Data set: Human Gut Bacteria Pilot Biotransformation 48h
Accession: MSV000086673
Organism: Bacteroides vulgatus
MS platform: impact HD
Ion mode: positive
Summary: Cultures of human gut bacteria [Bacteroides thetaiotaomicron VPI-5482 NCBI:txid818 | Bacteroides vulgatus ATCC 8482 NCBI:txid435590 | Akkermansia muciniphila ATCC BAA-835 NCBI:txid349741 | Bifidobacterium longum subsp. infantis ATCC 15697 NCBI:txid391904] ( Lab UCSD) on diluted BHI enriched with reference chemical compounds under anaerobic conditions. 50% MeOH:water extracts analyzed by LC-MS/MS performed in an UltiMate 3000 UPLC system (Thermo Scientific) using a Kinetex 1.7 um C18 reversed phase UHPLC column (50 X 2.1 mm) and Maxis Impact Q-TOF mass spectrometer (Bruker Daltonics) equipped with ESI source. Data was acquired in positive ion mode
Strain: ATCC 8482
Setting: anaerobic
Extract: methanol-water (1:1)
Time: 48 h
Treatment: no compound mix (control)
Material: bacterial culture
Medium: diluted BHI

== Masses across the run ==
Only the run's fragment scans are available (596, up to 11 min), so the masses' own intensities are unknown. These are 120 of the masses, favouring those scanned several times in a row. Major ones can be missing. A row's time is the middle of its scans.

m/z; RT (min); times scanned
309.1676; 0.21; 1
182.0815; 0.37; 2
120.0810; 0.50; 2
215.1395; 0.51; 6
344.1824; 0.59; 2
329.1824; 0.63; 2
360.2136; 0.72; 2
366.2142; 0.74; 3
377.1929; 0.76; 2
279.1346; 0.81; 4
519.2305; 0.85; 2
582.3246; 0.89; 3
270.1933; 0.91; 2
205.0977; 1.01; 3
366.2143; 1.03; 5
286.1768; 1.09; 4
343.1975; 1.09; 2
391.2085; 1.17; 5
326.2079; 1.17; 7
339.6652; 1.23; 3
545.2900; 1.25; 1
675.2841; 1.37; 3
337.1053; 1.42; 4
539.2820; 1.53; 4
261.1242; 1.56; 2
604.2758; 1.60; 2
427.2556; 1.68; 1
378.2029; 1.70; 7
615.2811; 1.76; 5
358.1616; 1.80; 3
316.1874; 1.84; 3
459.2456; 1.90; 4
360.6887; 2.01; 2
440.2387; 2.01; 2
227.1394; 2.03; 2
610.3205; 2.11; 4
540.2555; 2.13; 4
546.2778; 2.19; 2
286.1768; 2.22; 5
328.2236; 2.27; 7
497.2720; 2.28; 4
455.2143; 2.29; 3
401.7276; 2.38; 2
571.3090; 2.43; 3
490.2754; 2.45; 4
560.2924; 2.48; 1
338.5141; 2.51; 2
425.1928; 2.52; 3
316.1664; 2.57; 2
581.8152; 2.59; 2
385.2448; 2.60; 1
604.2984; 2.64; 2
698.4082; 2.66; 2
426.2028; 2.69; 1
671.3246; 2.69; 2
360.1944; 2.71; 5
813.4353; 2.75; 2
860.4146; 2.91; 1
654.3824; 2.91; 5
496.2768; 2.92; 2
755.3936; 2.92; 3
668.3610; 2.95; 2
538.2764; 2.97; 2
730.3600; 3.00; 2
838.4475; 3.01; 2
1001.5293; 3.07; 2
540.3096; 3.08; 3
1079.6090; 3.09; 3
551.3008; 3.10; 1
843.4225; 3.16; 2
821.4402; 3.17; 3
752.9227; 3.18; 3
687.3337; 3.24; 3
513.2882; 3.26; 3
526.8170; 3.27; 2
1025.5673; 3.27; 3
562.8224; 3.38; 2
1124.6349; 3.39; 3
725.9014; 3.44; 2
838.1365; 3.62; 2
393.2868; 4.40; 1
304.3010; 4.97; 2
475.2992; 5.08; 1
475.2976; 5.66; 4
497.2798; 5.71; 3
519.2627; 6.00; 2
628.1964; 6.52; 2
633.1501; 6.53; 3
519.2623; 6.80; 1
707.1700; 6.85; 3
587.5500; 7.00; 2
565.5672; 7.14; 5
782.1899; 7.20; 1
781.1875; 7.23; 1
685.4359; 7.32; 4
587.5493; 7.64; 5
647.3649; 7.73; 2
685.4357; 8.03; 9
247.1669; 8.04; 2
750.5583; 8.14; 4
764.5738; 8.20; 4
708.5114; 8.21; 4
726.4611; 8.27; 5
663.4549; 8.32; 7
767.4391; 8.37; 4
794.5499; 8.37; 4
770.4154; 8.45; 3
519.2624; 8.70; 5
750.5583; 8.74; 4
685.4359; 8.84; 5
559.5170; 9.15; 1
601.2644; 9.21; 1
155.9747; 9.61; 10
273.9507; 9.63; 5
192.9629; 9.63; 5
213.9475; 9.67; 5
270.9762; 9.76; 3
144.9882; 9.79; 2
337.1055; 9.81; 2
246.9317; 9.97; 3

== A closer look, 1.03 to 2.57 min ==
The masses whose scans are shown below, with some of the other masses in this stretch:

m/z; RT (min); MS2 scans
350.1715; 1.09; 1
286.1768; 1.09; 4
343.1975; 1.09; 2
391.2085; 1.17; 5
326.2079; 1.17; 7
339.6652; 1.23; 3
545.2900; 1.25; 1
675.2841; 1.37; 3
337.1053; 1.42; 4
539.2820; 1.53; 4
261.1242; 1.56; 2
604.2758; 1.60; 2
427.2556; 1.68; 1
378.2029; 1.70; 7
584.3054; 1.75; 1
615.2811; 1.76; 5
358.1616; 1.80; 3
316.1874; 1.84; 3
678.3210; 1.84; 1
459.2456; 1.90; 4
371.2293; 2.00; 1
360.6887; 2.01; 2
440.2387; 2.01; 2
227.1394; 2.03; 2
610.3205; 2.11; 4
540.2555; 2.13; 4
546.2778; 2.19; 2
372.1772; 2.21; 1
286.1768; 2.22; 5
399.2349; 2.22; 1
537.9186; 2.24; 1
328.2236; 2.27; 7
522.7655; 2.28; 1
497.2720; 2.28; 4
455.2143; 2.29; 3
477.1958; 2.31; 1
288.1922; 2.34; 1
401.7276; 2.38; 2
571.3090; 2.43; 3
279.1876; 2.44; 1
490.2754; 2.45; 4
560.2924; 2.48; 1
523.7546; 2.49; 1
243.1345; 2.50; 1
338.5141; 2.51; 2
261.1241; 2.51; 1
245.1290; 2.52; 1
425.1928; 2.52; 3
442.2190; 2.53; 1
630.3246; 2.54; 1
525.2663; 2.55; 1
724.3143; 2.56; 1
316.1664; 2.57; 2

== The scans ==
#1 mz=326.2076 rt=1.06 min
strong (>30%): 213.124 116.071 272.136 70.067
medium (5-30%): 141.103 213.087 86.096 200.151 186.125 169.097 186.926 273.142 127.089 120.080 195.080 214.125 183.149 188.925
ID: C16H28N3O4+; most likely C16H27N3O4 as [M+H]+. No structure assigned. Class: Polypeptides.
Peaks: 86.096 = C5H12N+; 116.071 = C5H10NO2+; 120.080 = C8H10N+; 141.103 = C7H13N2O+; 169.097 = C8H13N2O2+; 183.149 = C10H19N2O+; 213.087 = C9H13N2O4+; 213.124 = C10H17N2O3+
Candidates for C16H27N3O4 [M+H]+, with the chance of each: 0.49 Leu-Pro-Pro, CC(C)CC(N)C(=O)N1CCCC1C(=O)N1CCCC1C(=O)O; 0.32 Ile-Pro-Pro, CCC(C)C(N)C(=O)N1CCCC1C(=O)N1CCCC1C(=O)O; 0.19 something else

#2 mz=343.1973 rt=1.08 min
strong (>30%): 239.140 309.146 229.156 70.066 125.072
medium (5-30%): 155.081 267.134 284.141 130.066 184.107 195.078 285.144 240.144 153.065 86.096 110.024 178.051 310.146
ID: C15H27N4O5+; most likely C15H26N4O5 as [M+H]+. No structure assigned.
Peaks: 70.066 = C4H8N+; 86.096 = C5H12N+; 110.024 = C5H4NO2+; 125.072 = C6H9N2O+; 130.066 = C9H8N+; 153.065 = C7H9N2O2+; 155.081 = C7H11N2O2+; 178.051 = C9H8NO3+; 229.156 = C11H21N2O3+; 239.140 = C12H19N2O3+; 267.134 = C13H19N2O4+ loss of C2H8N2O

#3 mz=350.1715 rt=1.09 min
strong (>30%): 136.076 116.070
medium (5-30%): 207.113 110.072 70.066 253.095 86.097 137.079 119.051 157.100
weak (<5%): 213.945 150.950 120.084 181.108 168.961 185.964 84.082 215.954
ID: Tentatively Ala-Tyr-Pro, CC(N)C(=O)NC(Cc1ccc(O)cc1)C(=O)N1CCCC1C(=O)O or a related isomer (C17H23N3O5, [M+H]+). Class: Carboxylic acids and derivatives.
Peaks: 70.066 = C4H8N+; 86.097 = C5H12N+; 110.072 = C5H8N3+; 116.070 = C5H10NO2+; 136.076 = C8H10NO+; 207.113 = C11H15N2O2+
Candidates for C17H23N3O5 [M+H]+, with the chance of each: 0.27 Ala-Tyr-Pro, CC(N)C(=O)NC(Cc1ccc(O)cc1)C(=O)N1CCCC1C(=O)O; 0.14 Tyr-Ala-Pro, CC(NC(=O)C(N)Cc1ccc(O)cc1)C(=O)N1CCCC1C(=O)O; 0.59 something else

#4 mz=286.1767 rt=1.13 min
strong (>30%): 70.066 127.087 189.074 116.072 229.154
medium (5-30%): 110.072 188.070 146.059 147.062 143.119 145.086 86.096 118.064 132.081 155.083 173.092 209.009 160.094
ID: C13H24N3O4+; most likely C13H23N3O4 as [M+H]+. No structure assigned. A better scan would help confirm this.
Peaks: 70.066 = C4H8N+; 86.096 = C5H12N+; 110.072 = C5H8N3+; 118.064 = C8H8N+; 127.087 = C6H11N2O+; 132.081 = C9H10N+; 143.119 = C7H15N2O+; 145.086 = C7H13O3+; 146.059 = C9H8NO+; 173.092 = C7H13N2O3+
Candidates for C13H23N3O4 [M+H]+, with the chance of each: 0.22 Gly-Pro-Ile, CCC(C)C(NC(=O)C1CCCN1C(=O)CN)C(=O)O; 0.05 Gly-Pro-Leu, CC(C)CC(NC(=O)C1CCCN1C(=O)CN)C(=O)O; 0.73 something else

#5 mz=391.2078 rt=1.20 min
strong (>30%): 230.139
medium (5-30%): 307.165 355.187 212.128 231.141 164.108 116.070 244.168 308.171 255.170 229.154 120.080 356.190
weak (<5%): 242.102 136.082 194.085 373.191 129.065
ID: C17H31N2O8+; most likely C17H30N2O8 as [M+H]+. No structure assigned. Class: Carboxylic acids and derivatives.
Peaks: 116.070 = C5H10NO2+; 120.080 = C8H10N+; 129.065 = C5H9N2O2+; 212.128 = C11H18NO3+; 229.154 = C11H21N2O3+; 230.139 = C11H20NO4+; 242.102 = C11H16NO5+; 307.165 = C16H23N2O4+; 355.187 = C17H27N2O6+ loss of 2 H2O
Candidates for C17H30N2O8 [M+H]+, with the chance of each: 0.17 CC(C)CC(NCC(=O)C(O)C(O)C(O)CO)C(=O)N1CCCC1C(=O)O (in silico); 0.03 CCC(C)C(NCC(=O)C(O)C(O)C(O)CO)C(=O)N1CCCC1C(=O)O (in silico); 0.80 something else

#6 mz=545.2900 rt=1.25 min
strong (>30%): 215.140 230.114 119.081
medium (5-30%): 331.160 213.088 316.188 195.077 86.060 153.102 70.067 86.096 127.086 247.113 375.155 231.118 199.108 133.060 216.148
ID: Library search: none. No confident formula. Small ions: 86.096 C5H12N+, 86.060 C4H8NO+.

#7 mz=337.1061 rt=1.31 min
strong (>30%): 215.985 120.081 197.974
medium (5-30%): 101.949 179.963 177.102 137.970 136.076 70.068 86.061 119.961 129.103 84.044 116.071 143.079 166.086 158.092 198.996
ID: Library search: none. No confident formula. Small ions: 136.076 C8H10NO+, 120.081 C8H10N+, 116.071 C5H10NO2+.

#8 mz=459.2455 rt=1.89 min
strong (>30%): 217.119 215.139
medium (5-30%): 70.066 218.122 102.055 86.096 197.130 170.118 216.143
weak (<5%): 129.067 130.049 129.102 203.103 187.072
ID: Composition C20H35N4O8+; not identified further. Class: Polypeptides.
Peaks: 70.066 = C4H8N+; 86.096 = C5H12N+; 102.055 = C4H8NO2+; 170.118 = C9H16NO2+; 215.139 = C10H19N2O3+; 217.119 = C9H17N2O4+

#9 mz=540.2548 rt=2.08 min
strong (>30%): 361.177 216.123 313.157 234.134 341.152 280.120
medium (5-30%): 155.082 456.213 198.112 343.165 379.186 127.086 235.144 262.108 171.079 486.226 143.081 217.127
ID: C25H38N3O10+; most likely C25H37N3O10 as [M+H]+. No structure assigned.
Peaks: 127.086 = C6H11N2O+; 143.081 = C6H11N2O2+; 155.082 = C7H11N2O2+; 171.079 = C10H9N3+•; 198.112 = C10H16NO3+; 216.123 = C10H18NO4+; 234.134 = C10H20NO5+; 235.144 = C13H19N2O2+; 262.108 = C14H16NO4+; 343.165 = C19H23N2O4+; 361.177 = C19H25N2O5+; 456.213 = C24H30N3O6+; 486.226 = C25H32N3O7+ loss of 3 H2O
Candidates for C25H37N3O10 [M+H]+, with the chance of each: 0.17 CC(C)C(NCC(=O)C(O)C(O)C(O)CO)C(=O)NC(Cc1ccc(O)cc1)C(=O)N1CCCC1C(=O)O (in silico); 0.04 CC(C)C(NC(=O)C(Cc1ccc(O)cc1)NCC(=O)C(O)C(O)C(O)CO)C(=O)N1CCCC1C(=O)O (in silico); 0.79 something else

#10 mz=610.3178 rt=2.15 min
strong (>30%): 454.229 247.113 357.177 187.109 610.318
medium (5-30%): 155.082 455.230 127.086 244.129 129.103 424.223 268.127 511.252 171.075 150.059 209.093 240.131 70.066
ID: Tentative composition C27H44N7O9+.
Peaks: 70.066 = C4H8N+; 127.086 = C6H11N2O+; 129.103 = C6H13N2O+; 155.082 = C7H11N2O2+; 171.075 = C5H9N5O2+•; 187.109 = C8H15N2O3+; 240.131 = C6H18N5O5+; 244.129 = C10H18N3O4+; 357.177 = C15H25N4O6+; 424.223 = C24H30N3O4+; 454.229 = C20H32N5O7+; 511.252 = C22H35N6O8+ loss of C5H9NO; 610.318 = precursor

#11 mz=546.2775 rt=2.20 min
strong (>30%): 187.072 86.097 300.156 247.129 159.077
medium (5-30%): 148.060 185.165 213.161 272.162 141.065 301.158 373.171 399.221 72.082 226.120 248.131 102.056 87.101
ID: C23H40N5O10+; most likely C23H39N5O10 as [M+H]+. No structure assigned.
Peaks: 72.082 = C4H10N+; 86.097 = C5H12N+; 102.056 = C4H8NO2+; 141.065 = C6H9N2O2+; 148.060 = C5H10NO4+; 159.077 = C6H11N2O3+; 185.165 = C10H21N2O+; 187.072 = C7H11N2O4+; 247.129 = C10H19N2O5+; 272.162 = C12H22N3O4+; 300.156 = C13H22N3O5+

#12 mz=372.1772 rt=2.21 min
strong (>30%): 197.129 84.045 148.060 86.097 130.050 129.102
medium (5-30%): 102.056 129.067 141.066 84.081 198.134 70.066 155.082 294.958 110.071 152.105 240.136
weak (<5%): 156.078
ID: C16H26N3O7+; most likely C16H25N3O7 as [M+H]+. No structure assigned. Class: Polypeptides.
Peaks: 84.045 = C4H6NO+; 84.081 = C5H10N+; 86.097 = C5H12N+; 102.056 = C4H8NO2+; 110.071 = C5H8N3+; 129.102 = C6H13N2O+; 130.050 = C5H8NO3+; 141.066 = C6H9N2O2+; 148.060 = C5H10NO4+; 155.082 = C7H11N2O2+; 197.129 = C10H17N2O2+
Candidates, with the chance of each: 0.15 CC(C)CC(NC(=O)C1CCC(=O)N1)C(=O)NC(CCC(=O)O)C(=O)O as [M+H]+ (in silico); 0.10 Glu-Leu-Glu, CC(C)CC(NC(=O)C(N)CCC(=O)O)C(=O)NC(CCC(=O)O)C(=O)O as [M+H-H2O]+; 0.75 something else

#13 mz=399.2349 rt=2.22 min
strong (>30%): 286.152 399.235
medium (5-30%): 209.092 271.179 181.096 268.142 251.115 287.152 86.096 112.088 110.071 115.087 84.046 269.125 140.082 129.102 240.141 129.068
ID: C17H31N6O5+; most likely C17H30N6O5 as [M+H]+. No structure assigned.
Peaks: 86.096 = C5H12N+; 110.071 = C5H8N3+; 112.088 = C5H10N3+; 115.087 = C5H11N2O+; 129.102 = C6H13N2O+; 140.082 = C6H10N3O+; 209.092 = C10H13N2O3+; 251.115 = C11H15N4O3+; 268.142 = C11H18N5O3+; 269.125 = C11H17N4O4+; 286.152 = C11H20N5O4+; 399.235 = precursor

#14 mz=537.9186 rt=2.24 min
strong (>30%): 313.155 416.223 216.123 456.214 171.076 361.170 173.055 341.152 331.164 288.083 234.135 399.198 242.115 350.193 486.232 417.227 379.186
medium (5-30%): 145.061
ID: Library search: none. No confident formula. Small ions: 171.076 C7H11N2O3+, 145.061 C5H9N2O3+.

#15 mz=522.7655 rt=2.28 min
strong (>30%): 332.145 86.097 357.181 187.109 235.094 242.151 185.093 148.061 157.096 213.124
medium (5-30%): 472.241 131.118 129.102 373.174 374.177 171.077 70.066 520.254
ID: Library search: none. No confident formula. Small ions: 171.077 C7H11N2O3+, 148.061 C5H10NO4+, 131.118 C6H15N2O+, 129.102 C6H13N2O+.

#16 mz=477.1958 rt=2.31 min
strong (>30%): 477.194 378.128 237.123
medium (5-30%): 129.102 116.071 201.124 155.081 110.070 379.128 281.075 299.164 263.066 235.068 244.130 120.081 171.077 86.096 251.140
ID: Tentative composition C20H30N4NaO8+. This ion alone may not settle the call.
Peaks: 86.096 = C5H12N+; 116.071 = C5H10NO2+; 120.081 = C8H10N+; 129.102 = C6H13N2O+; 171.077 = C7H11N2O3+; 201.124 = C9H17N2O3+; 235.068 = C6H11N4O6+; 237.123 = C12H17N2O3+; 263.066 = C12H11N2O5+; 281.075 = C10H14N2NaO6+; 299.164 = C17H21N3O2+•; 378.128 = C15H21N3NaO7+ loss of C5H9NO; 477.194 = precursor

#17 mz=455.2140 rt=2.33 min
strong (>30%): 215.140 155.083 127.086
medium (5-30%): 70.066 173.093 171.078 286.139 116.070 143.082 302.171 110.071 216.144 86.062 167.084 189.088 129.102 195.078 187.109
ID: Tentative composition C20H31N4O8+.
Peaks: 70.066 = C4H8N+; 110.071 = C5H8N3+; 116.070 = C5H10NO2+; 127.086 = C6H11N2O+; 129.102 = C6H13N2O+; 143.082 = C6H11N2O2+; 155.083 = C7H11N2O2+; 189.088 = C7H13N2O4+; 215.140 = C10H19N2O3+; 302.171 = C13H24N3O5+
Candidates for C20H30N4O8 [M+H]+, with the chance of each: 0.11 CC(C)C(NC(=O)C1CCCN1C(=O)C(CCC(=O)O)NC(=O)C1CCC(=O)N1)C(=O)O (in silico); 0.89 something else

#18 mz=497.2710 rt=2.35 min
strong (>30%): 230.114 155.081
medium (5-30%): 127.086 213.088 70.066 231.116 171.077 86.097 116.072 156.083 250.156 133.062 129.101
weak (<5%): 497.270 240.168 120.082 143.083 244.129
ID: Tentatively CCC(C)C(NC(=O)C1CCCN1C(=O)CN)C(=O)N1CCCC1C(=O)NC(CC(N)=O)C(=O)O or a related isomer (C22H36N6O7, [M+H]+). Class: Polypeptides.
Peaks: 70.066 = C4H8N+; 86.097 = C5H12N+; 116.072 = C5H10NO2+; 120.082 = C8H10N+; 127.086 = C6H11N2O+; 155.081 = C7H11N2O2+; 171.077 = C7H11N2O3+; 230.114 = C9H16N3O4+; 244.129 = C10H18N3O4+; 250.156 = C13H20N3O2+; 497.270 = precursor

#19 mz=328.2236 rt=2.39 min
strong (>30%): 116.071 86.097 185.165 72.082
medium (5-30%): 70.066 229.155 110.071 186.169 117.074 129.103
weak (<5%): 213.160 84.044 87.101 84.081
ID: C16H30N3O4+; most likely C16H29N3O4 as [M+H]+. No structure assigned. Class: Carboxylic acids and derivatives.
Peaks: 70.066 = C4H8N+; 72.082 = C4H10N+; 84.044 = C4H6NO+; 86.097 = C5H12N+; 110.071 = C5H8N3+; 116.071 = C5H10NO2+; 129.103 = C6H13N2O+; 185.165 = C10H21N2O+; 213.160 = C11H21N2O2+; 229.155 = C11H21N2O3+ loss of C5H9NO
Candidates for C16H29N3O4 [M+H]+, with the chance of each: 0.10 Ile-Val-Pro, CCC(C)C(N)C(=O)NC(C(=O)N1CCCC1C(=O)O)C(C)C; 0.08 Val-Ile-Pro, CCC(C)C(NC(=O)C(N)C(C)C)C(=O)N1CCCC1C(=O)O; 0.06 Leu-Val-Pro, CC(C)CC(N)C(=O)NC(C(=O)N1CCCC1C(=O)O)C(C)C; 0.04 Val-Leu-Pro, CC(C)CC(NC(=O)C(N)C(C)C)C(=O)N1CCCC1C(=O)O; 0.72 something else

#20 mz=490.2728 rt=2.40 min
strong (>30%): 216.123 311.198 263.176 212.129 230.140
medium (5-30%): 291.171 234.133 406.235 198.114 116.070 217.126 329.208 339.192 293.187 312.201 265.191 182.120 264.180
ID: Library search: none. No confident formula. Small ions: 116.070 C5H10NO2+.

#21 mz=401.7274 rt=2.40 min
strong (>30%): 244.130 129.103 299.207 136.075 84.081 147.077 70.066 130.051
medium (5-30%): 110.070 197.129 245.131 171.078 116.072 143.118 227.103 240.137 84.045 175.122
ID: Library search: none. No confident formula. Small ions: 147.077 C5H11N2O3+, 143.118 C7H15N2O+, 130.051 C5H8NO3+, 129.103 C6H13N2O+, 84.081 C5H10N+, 84.045 C4H6NO+.

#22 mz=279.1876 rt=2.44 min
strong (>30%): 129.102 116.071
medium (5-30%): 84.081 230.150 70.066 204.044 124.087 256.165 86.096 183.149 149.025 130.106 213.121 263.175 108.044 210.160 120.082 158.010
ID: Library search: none. No confident formula. Small ions: 86.096 C5H12N+, 84.081 C5H10N+.

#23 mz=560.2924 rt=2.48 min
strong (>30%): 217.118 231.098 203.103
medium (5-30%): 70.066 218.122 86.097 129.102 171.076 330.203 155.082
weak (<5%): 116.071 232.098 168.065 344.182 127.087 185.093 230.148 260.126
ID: C24H42N5O10+; most likely C24H41N5O10 as [M+H]+. No structure assigned. Class: Polypeptides.
Peaks: 86.097 = C5H12N+; 116.071 = C5H10NO2+; 129.102 = C6H13N2O+; 155.082 = C7H11N2O2+; 168.065 = C8H10NO3+; 171.076 = C7H11N2O3+; 203.103 = C8H15N2O4+; 217.118 = C9H17N2O4+; 231.098 = C9H15N2O5+; 232.098 = C13H14NO3+; 330.203 = C15H28N3O5+; 344.182 = C15H26N3O6+
Candidates for C24H41N5O10 [M+H]+, with the chance of each: 0.12 CCC(C)C(NC(=O)C(CCC(=O)O)NC(=O)C(N)C(C)O)C(=O)N1CCCC1C(=O)NC(C(=O)O)C(C)O (in silico); 0.07 CC(C)CC(NC(=O)C(CCC(=O)O)NC(=O)C(N)C(C)O)C(=O)N1CCCC1C(=O)NC(C(=O)O)C(C)O (in silico); 0.81 something else

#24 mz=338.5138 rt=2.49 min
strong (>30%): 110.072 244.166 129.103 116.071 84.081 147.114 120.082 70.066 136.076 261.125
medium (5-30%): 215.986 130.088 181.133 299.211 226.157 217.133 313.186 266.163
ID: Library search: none. No confident formula. Small ions: 136.076 C8H10NO+, 129.103 C6H13N2O+, 116.071 C5H10NO2+, 110.072 C5H8N3+, 84.081 C5H10N+.

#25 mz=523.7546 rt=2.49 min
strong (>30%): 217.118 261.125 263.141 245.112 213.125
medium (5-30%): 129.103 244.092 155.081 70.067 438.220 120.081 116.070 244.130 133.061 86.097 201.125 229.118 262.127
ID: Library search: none. No confident formula. Small ions: 129.103 C6H13N2O+, 120.081 C8H10N+, 116.070 C5H10NO2+.

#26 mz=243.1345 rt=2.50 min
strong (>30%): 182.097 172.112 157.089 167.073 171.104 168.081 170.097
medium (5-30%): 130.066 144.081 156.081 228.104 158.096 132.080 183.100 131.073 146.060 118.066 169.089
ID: Composition C11H19N2O4+; not identified further. A better scan would help confirm this. Much of the strong signal is not assigned to this ion.

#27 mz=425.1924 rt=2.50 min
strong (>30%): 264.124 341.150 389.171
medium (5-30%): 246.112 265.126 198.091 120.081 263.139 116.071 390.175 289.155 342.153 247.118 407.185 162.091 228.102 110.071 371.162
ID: C20H29N2O8+; most likely C20H28N2O8 as [M+H]+. No structure assigned. Class: Carboxylic acids and derivatives.
Peaks: 116.071 = C5H10NO2+; 120.081 = C8H10N+; 162.091 = C10H12NO+; 198.091 = C13H12NO+; 228.102 = C14H14NO2+; 246.112 = C14H16NO3+; 263.139 = C14H19N2O3+; 264.124 = C14H18NO4+; 289.155 = C16H21N2O3+; 341.150 = C19H21N2O4+; 389.171 = C20H25N2O6+ loss of 2 H2O
Candidates for C20H28N2O8 [M+H]+, with the chance of each: 0.19 O=C(CNC(Cc1ccccc1)C(=O)N1CCCC1C(=O)O)C(O)C(O)C(O)CO (in silico); 0.04 O=C(O)C1CCCN1C(=O)C(Cc1ccccc1)NCC1(O)OC(CO)C(O)C1O (in silico); 0.77 something else

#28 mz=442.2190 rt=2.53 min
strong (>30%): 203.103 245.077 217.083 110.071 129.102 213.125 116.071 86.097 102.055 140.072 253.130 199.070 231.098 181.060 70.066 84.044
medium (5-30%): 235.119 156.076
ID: Tentative composition C20H32N3O8+. This ion alone may not settle the call.
Peaks: 70.066 = C4H8N+; 84.044 = C4H6NO+; 86.097 = C5H12N+; 102.055 = C4H8NO2+; 110.071 = C5H8N3+; 116.071 = C5H10NO2+; 129.102 = C6H13N2O+; 140.072 = C7H10NO2+; 156.076 = C6H10N3O2+; 181.060 = C8H9N2O3+; 203.103 = C8H15N2O4+; 213.125 = C10H17N2O3+; 217.083 = C8H13N2O5+; 231.098 = C9H15N2O5+; 245.077 = C9H13N2O6+; 253.130 = C13H19NO4+•

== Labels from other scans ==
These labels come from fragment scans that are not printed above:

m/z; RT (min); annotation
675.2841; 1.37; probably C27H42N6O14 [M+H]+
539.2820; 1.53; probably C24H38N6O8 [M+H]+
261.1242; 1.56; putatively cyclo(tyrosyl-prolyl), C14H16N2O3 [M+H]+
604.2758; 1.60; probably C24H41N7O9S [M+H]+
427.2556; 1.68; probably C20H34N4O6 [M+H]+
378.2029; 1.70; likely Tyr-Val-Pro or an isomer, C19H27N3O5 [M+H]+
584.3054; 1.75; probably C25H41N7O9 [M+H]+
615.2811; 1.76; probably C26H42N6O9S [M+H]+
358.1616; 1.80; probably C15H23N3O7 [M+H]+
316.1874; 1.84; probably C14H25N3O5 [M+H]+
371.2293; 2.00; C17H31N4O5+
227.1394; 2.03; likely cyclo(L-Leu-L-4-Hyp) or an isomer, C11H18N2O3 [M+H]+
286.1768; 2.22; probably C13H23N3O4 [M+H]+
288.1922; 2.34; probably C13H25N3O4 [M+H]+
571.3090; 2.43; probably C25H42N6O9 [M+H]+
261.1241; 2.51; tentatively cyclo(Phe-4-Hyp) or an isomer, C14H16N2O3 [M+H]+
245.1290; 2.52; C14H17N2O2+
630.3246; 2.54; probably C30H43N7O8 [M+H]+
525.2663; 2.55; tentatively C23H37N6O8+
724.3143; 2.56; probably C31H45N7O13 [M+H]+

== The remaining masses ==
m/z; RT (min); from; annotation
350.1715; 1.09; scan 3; tentatively Ala-Tyr-Pro or an isomer, C17H23N3O5 [M+H]+
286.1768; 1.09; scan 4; probably C13H23N3O4 [M+H]+
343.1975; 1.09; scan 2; probably C15H26N4O5 [M+H]+
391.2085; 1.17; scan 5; probably C17H30N2O8 [M+H]+
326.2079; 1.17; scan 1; probably C16H27N3O4 [M+H]+
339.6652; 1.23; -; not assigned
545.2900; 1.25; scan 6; not assigned
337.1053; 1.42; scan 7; not assigned
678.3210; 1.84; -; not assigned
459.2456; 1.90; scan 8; C20H35N4O8+
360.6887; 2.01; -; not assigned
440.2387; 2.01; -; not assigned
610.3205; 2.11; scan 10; tentatively C27H44N7O9+
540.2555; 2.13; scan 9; probably C25H37N3O10 [M+H]+
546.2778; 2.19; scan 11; probably C23H39N5O10 [M+H]+
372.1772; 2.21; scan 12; probably C16H25N3O7 [M+H]+
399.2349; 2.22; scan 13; probably C17H30N6O5 [M+H]+
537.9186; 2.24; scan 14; not assigned
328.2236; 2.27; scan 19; probably C16H29N3O4 [M+H]+
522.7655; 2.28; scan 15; not assigned
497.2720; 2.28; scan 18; tentatively CCC(C)C(NC(=O)C1CCCN1C(=O)CN)C(=O)N1CCCC1C(=O)NC(CC(N)=O)C(=O)O or an isomer, C22H36N6O7 [M+H]+
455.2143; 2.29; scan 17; tentatively C20H31N4O8+
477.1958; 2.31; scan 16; tentatively C20H30N4NaO8+
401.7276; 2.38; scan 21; not assigned
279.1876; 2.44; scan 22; not assigned
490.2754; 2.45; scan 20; not assigned
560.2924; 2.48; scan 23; probably C24H41N5O10 [M+H]+
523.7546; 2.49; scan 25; not assigned
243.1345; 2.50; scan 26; probably C11H19N2O4+ (the spectrum may be mixed)
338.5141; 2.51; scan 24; not assigned
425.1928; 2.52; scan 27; probably C20H28N2O8 [M+H]+
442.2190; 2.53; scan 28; tentatively C20H32N3O8+
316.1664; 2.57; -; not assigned